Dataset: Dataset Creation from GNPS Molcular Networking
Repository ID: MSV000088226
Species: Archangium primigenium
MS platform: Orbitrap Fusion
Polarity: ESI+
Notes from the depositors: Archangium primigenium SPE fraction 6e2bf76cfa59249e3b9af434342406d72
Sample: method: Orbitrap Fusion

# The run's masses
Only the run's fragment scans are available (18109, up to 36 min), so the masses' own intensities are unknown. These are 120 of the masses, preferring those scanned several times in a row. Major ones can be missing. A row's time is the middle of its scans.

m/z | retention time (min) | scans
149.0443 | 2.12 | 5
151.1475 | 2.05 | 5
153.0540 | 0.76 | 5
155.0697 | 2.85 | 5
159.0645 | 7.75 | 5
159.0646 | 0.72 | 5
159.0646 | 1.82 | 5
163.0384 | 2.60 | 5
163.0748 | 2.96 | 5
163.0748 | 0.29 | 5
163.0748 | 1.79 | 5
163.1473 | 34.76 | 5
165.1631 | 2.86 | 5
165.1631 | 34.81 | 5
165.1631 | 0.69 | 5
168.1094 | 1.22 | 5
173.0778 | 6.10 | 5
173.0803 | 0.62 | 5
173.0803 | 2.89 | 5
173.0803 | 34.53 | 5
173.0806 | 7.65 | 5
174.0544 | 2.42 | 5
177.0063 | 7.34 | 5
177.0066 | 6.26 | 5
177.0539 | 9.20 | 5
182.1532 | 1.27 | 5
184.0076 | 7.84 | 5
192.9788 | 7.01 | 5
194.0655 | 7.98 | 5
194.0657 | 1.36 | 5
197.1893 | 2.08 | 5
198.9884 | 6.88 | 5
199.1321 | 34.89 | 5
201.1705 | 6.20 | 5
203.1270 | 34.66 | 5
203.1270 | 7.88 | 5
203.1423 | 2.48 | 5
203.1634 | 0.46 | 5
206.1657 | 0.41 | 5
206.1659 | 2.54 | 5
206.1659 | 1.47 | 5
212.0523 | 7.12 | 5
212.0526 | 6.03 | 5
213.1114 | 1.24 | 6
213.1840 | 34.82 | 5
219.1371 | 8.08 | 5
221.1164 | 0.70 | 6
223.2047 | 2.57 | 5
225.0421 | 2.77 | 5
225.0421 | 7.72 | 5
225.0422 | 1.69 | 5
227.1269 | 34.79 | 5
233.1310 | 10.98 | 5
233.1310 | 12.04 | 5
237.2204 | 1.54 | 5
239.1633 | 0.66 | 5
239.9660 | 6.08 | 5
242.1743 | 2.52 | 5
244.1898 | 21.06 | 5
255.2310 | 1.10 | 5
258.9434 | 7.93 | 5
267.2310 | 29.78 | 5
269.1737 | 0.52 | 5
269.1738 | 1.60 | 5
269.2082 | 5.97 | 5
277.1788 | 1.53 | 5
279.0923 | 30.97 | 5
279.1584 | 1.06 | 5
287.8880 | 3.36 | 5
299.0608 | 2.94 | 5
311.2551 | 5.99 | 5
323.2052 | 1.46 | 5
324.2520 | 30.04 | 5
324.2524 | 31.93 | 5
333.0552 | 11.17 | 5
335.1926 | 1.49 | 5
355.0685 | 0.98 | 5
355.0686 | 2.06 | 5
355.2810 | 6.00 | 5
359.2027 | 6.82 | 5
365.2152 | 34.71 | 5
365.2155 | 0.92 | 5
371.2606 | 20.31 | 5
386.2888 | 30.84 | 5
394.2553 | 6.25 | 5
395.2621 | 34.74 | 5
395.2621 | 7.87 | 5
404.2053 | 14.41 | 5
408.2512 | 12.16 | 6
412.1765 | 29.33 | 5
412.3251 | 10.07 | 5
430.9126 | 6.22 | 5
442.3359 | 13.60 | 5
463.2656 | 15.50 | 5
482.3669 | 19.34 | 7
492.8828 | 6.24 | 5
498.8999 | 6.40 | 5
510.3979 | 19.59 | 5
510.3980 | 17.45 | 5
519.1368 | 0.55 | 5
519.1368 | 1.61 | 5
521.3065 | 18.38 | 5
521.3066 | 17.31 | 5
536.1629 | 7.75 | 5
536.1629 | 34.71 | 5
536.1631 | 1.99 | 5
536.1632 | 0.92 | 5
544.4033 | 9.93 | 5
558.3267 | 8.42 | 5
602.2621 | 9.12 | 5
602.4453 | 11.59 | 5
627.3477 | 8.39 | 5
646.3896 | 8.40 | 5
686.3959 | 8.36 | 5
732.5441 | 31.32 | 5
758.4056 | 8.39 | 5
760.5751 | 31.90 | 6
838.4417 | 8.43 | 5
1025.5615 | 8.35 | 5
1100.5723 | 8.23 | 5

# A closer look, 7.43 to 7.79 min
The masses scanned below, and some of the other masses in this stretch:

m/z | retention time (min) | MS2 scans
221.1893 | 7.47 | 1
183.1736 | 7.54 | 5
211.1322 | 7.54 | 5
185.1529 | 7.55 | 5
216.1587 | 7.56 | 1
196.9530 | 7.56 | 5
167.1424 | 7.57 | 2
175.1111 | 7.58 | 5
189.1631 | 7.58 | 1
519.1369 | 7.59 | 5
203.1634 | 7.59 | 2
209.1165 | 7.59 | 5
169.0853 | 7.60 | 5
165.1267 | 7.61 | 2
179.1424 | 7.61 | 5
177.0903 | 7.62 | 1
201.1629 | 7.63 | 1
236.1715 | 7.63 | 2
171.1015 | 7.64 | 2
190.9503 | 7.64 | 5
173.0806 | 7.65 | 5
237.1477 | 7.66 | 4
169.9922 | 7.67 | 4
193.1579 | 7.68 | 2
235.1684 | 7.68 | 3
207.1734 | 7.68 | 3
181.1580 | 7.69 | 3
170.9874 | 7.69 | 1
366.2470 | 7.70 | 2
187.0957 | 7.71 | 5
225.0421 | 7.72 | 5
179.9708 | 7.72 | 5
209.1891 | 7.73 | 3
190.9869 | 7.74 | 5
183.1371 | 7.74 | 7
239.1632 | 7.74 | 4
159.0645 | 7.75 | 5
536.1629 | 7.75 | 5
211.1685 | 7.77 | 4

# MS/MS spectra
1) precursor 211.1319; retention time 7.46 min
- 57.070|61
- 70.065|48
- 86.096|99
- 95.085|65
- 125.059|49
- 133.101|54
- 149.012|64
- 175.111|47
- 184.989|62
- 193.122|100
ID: Neutral losses: H2O to 193.122, 2 H2O to 175.111. By mass alone: 125.059 C7H9O2+, 95.085 C7H11+, 86.096 C5H12N+, 57.070 C4H9+. Formula: undetermined. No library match.

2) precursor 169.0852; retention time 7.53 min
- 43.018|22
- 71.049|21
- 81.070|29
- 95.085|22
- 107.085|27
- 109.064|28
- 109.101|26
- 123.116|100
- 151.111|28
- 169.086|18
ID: Likely formula C9H12O3 ([M+H]+, ion C9H13O3+).
Peaks:
43.018 C2H3O+ (loss of C7H10O2)
71.049 C4H7O+ (loss of C5H6O2)
81.070 C6H9+ (loss of C3H4O3)
95.085 C7H11+ (loss of C2H2O3)
107.085 C8H11+ (loss of CH2O3)
109.064 C7H9O+ (loss of C2H4O2)
169.086 C9H13O3+ (precursor)

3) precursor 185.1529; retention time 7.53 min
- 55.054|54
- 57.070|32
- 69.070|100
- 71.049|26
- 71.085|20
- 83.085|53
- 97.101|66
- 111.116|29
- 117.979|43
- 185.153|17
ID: Likely formula C11H20O2 ([M+H]+, ion C11H21O2+).
Peaks:
55.054 C4H7+ (loss of C7H14O2)
57.070 C4H9+ (loss of C7H12O2)
69.070 C5H9+ (loss of C6H12O2)
71.049 C4H7O+ (loss of C7H14O)
71.085 C5H11+ (loss of C6H10O2)
83.085 C6H11+ (loss of C5H10O2)
97.101 C7H13+ (loss of C4H8O2)
111.116 C8H15+ (loss of C3H6O2)
185.153 C11H21O2+ (precursor)

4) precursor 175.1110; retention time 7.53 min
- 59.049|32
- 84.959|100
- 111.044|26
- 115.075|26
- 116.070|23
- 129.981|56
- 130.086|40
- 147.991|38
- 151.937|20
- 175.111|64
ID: The ion is C12H15O+. Another ion of the same compound would help confirm this. Much of the strong signal is not assigned to this ion.

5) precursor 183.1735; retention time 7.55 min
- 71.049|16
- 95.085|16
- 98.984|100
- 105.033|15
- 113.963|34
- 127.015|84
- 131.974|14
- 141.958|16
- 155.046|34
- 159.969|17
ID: Likely formula C12H22O ([M+H]+, ion C12H23O+). Much of the strong signal is not assigned to this ion.

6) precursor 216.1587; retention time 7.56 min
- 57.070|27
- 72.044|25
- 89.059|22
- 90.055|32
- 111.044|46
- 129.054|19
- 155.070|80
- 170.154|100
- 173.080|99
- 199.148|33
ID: Likely formula C11H21NO3 ([M+H]+, ion C11H22NO3+).
Peaks:
57.070 C4H9+ (loss of C7H13NO3)
72.044 C3H6NO+ (loss of C8H16O2)
90.055 C3H8NO2+ (loss of C8H14O)
111.044 C6H7O2+
129.054 C6H9O3+ (loss of C5H13N)
170.154 C10H20NO+ (loss of CH2O2)

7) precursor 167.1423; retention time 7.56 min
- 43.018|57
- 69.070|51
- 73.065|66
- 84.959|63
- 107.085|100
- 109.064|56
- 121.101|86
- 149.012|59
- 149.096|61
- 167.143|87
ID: The ion is C11H19O+.
Peaks:
43.018 C2H3O+ (loss of C9H16)
69.070 C5H9+ (loss of C6H10O)
73.065 C4H9O+ (loss of C7H10)
107.085 C8H11+ (loss of C3H8O)
109.064 C7H9O+ (loss of C4H10)
121.101 C9H13+ (loss of C2H6O)
167.143 C11H19O+ (precursor)

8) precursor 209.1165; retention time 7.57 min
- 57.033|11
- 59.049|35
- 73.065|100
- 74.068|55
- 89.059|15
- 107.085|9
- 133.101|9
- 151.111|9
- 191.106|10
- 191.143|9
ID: Likely formula C12H16O3 ([M+H]+, ion C12H17O3+).
Peaks:
57.033 C3H5O+ (loss of C9H12O2)
59.049 C3H7O+ (loss of C9H10O2)
73.065 C4H9O+ (loss of C8H8O2)
107.085 C8H11+ (loss of C4H6O3)
151.111 C10H15O+ (loss of C2H2O2)
191.106 C12H15O2+ (loss of H2O)

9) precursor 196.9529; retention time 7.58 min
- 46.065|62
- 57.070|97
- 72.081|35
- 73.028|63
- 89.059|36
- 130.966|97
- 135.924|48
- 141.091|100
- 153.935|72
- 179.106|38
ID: Formula: undetermined. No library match.

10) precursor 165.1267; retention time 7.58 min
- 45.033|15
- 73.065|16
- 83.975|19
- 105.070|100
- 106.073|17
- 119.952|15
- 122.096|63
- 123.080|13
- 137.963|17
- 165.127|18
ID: Likely formula C11H16O ([M+H]+, ion C11H17O+).
Peaks:
45.033 C2H5O+ (loss of C9H12)
73.065 C4H9O+ (loss of C7H8)
105.070 C8H9+ (loss of C3H8O)
123.080 C8H11O+ (loss of C3H6)
165.127 C11H17O+ (precursor)

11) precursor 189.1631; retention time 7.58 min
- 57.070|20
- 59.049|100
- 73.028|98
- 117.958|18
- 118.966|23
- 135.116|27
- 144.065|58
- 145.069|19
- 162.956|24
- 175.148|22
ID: Tentative composition C14H21+. The call may need more than this one scan. Much of the strong signal is not assigned to this ion.

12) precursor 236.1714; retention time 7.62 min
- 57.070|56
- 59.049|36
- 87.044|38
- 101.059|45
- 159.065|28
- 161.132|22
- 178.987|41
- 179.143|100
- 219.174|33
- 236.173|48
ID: Likely formula C15H22O2 ([M+H]+, ion C15H23O2+). What was isolated is the M+1 isotope of that ion.

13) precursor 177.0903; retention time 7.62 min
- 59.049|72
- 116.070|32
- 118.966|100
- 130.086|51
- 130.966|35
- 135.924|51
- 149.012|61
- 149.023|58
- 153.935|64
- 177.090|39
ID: Likely formula C11H12O2 ([M+H]+, ion C11H13O2+). Much of the strong signal is not assigned to this ion.

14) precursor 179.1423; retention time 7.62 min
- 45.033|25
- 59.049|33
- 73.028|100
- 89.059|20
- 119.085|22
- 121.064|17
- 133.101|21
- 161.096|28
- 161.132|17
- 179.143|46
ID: Likely formula C12H18O ([M+H]+, ion C12H19O+).

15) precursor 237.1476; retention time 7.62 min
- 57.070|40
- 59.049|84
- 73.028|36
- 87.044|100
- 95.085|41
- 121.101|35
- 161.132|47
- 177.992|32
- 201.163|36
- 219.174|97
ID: Likely formula C14H20O3 ([M+H]+, ion C14H21O3+).
Peaks:
57.070 C4H9+ (loss of C10H12O3)
59.049 C3H7O+ (loss of C11H14O2)
73.028 C3H5O2+ (loss of C11H16O)
87.044 C4H7O2+ (loss of C10H14O)
95.085 C7H11+ (loss of C7H10O3)
121.101 C9H13+ (loss of C5H8O3)
161.132 C12H17+ (loss of C2H4O3)

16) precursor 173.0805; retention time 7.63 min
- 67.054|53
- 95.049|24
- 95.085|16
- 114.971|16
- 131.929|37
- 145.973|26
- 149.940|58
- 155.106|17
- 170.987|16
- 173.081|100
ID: The ion is C8H13O4+. A better scan would help confirm this.

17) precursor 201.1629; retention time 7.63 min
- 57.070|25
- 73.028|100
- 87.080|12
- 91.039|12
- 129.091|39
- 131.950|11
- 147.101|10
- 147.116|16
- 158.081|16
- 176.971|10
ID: Tentative composition C15H21+. The call may need more than this one scan. Much of the strong signal is not assigned to this ion.

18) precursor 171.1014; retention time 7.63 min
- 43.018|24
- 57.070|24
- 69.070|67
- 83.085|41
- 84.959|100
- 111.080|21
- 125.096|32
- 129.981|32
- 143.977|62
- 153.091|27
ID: Likely formula C9H14O3 ([M+H]+, ion C9H15O3+). A better scan would help confirm this.
Peaks:
43.018 C2H3O+ (loss of C7H12O2)
57.070 C4H9+ (loss of C5H6O3)
69.070 C5H9+ (loss of C4H6O3)
83.085 C6H11+ (loss of C3H4O3)
111.080 C7H11O+ (loss of C2H4O2)
125.096 C8H13O+ (loss of CH2O2)
153.091 C9H13O2+ (loss of H2O)

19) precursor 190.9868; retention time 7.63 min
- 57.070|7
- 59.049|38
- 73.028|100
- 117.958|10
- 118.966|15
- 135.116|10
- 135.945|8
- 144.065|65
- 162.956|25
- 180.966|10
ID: Neutral losses: C2H4 to 162.956. Formula: undetermined. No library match.

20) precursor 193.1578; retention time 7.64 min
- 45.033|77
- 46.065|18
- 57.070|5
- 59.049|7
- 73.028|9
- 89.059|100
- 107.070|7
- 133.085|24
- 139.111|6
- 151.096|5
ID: Likely formula C13H20O ([M+H]+, ion C13H21O+). Much of the strong signal is not assigned to this ion.

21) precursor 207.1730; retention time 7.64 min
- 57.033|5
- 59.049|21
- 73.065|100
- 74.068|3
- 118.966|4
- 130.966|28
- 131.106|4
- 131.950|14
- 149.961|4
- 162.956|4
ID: By mass alone: 73.065 C4H9O+, 59.049 C3H7O+, 57.033 C3H5O+. Tentative formulas, best first: C14H23O+, score 0.10. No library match.

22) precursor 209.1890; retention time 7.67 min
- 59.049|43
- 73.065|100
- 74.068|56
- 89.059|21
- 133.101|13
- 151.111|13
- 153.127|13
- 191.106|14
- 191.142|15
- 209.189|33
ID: Likely formula C14H24O ([M+H]+, ion C14H25O+).
Peaks:
59.049 C3H7O+ (loss of C11H18)
73.065 C4H9O+ (loss of C10H16)
151.111 C10H15O+ (loss of C4H10)
153.127 C10H17O+ (loss of C4H8)
209.189 C14H25O+ (precursor)

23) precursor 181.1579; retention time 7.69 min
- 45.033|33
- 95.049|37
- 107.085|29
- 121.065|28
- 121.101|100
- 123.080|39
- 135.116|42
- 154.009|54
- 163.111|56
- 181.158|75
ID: Likely formula C12H20O ([M+H]+, ion C12H21O+).
Peaks:
45.033 C2H5O+ (loss of C10H16)
95.049 C6H7O+ (loss of C6H14)
107.085 C8H11+ (loss of C4H10O)
121.101 C9H13+ (loss of C3H8O)
123.080 C8H11O+ (loss of C4H10)
135.116 C10H15+ (loss of C2H6O)
181.158 C12H21O+ (precursor)

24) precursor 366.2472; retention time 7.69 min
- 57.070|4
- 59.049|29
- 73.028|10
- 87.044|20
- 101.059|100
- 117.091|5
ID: Likely formula C17H32O7 ([M+NH4]+, ion C17H36NO7+).
Peaks:
57.070 C4H9+
59.049 C3H7O+
73.028 C3H5O2+
87.044 C4H7O2+
101.059 C5H9O2+
117.091 C6H13O2+

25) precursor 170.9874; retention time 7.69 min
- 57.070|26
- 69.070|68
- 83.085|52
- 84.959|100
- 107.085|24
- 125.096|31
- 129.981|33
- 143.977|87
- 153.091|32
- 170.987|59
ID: Neutral losses: HCN to 143.977. Formula: undetermined. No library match.

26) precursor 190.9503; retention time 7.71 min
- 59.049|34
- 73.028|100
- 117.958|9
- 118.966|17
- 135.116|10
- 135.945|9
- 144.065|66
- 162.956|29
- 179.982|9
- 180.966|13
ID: Neutral losses: CO to 162.956. Formula: undetermined. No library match.

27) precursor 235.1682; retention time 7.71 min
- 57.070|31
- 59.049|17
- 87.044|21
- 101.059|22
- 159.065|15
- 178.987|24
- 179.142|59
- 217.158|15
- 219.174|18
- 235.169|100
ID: Likely formula C15H22O2 ([M+H]+, ion C15H23O2+).
Peaks:
57.070 C4H9+ (loss of C11H14O2)
59.049 C3H7O+ (loss of C12H16O)
87.044 C4H7O2+ (loss of C11H16)
101.059 C5H9O2+ (loss of C10H14)
179.142 C12H19O+ (loss of C3H4O)
217.158 C15H21O+ (loss of H2O)
235.169 C15H23O2+ (precursor)

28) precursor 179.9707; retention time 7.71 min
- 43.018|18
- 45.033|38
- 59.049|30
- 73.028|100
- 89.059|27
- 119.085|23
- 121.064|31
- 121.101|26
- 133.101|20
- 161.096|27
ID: By mass alone: 43.018 C2H3O+. Formula: undetermined. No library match.

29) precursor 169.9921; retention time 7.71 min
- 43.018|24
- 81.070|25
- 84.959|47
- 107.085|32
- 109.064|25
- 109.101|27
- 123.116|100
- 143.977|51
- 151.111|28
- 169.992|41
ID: By mass alone: 43.018 C2H3O+. Formula: undetermined. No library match.

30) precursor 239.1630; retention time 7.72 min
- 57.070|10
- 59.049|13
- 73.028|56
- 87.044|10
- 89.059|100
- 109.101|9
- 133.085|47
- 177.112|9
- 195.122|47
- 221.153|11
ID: Likely formula C14H22O3 ([M+H]+, ion C14H23O3+).
Peaks:
57.070 C4H9+ (loss of C10H14O3)
59.049 C3H7O+ (loss of C11H16O2)
73.028 C3H5O2+ (loss of C11H18O)
87.044 C4H7O2+ (loss of C10H16O)
109.101 C8H13+ (loss of C6H10O3)
221.153 C14H21O2+ (loss of H2O)

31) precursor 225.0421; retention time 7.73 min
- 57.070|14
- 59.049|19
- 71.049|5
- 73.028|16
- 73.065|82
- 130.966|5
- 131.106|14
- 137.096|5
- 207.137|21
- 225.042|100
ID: By mass alone: 73.065 C4H9O+, 73.028 C3H5O2+, 71.049 C4H7O+, 59.049 C3H7O+, 57.070 C4H9+. Tentative formulas, best first: C7H13O6S+, score 0.28. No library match.

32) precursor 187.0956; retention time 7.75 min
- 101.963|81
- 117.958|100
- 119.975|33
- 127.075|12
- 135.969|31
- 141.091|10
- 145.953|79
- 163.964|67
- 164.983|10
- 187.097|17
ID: Tentative composition C9H15O4+. Another ion of the same compound would help confirm this. Much of the strong signal is not assigned to this ion.

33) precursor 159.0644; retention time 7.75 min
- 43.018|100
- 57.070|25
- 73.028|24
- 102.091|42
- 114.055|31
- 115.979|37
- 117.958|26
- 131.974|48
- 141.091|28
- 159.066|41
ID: Likely formula C7H10O4 ([M+H]+, ion C7H11O4+).

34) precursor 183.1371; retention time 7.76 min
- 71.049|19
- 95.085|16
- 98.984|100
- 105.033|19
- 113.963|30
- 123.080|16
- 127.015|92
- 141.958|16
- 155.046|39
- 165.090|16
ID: Tentative composition C11H19O2+. Another ion of the same compound would help confirm this. Much of the strong signal is not assigned to this ion.

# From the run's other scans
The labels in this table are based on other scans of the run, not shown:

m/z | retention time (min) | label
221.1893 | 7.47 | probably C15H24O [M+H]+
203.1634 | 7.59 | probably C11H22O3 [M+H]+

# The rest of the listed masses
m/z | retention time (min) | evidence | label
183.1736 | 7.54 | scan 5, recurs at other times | probably C12H22O [M+H]+ (the spectrum may be mixed) (perhaps background, or a peak's tail)
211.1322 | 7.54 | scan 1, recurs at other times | no label (perhaps background, or a peak's tail)
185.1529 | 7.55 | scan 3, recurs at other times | probably C11H20O2 [M+H]+ (perhaps background, or a peak's tail)
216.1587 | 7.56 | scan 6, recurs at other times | probably C11H21NO3 [M+H]+ (perhaps background, or a peak's tail)
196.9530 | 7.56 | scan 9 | no label
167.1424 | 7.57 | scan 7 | C11H19O+
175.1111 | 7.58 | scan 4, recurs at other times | probably C12H15O+ (the spectrum may be mixed) (perhaps background, or a peak's tail)
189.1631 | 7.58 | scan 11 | tentatively C14H21+ (the spectrum may be mixed)
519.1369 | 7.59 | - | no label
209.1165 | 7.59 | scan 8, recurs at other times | probably C12H16O3 [M+H]+ (perhaps background, or a peak's tail)
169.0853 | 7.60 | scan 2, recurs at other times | probably C9H12O3 [M+H]+ (perhaps background, or a peak's tail)
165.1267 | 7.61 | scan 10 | probably C11H16O [M+H]+
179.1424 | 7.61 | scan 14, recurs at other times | probably C12H18O [M+H]+ (perhaps background, or a peak's tail)
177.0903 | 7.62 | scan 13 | probably C11H12O2 [M+H]+ (the spectrum may be mixed)
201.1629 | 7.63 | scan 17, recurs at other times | tentatively C15H21+ (the spectrum may be mixed) (perhaps background, or a peak's tail)
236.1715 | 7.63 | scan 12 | perhaps an isotope peak of C15H23O2+
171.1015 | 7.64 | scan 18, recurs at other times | probably C9H14O3 [M+H]+ (perhaps background, or a peak's tail)
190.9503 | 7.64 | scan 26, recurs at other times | no label (perhaps background, or a peak's tail)
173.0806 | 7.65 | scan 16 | probably C8H13O4+
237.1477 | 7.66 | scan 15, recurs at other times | probably C14H20O3 [M+H]+ (perhaps background, or a peak's tail)
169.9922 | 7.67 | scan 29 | no label
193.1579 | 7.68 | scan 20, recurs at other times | probably C13H20O [M+H]+ (the spectrum may be mixed) (perhaps background, or a peak's tail)
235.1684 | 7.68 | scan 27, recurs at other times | probably C15H22O2 [M+H]+ (perhaps background, or a peak's tail)
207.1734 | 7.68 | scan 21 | no label
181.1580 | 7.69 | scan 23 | probably C12H20O [M+H]+
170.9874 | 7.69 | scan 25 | no label
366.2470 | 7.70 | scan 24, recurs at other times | probably C17H32O7 [M+NH4]+ (perhaps background, or a peak's tail)
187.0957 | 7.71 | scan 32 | tentatively C9H15O4+ (the spectrum may be mixed)
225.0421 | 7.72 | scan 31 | no label
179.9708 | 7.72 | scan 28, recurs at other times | no label (perhaps background, or a peak's tail)
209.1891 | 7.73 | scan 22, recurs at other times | probably C14H24O [M+H]+ (perhaps background, or a peak's tail)
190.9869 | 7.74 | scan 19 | no label
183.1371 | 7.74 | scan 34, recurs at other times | tentatively C11H19O2+ (the spectrum may be mixed) (perhaps background, or a peak's tail)
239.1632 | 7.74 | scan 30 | probably C14H22O3 [M+H]+
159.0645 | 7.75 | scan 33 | probably C7H10O4 [M+H]+
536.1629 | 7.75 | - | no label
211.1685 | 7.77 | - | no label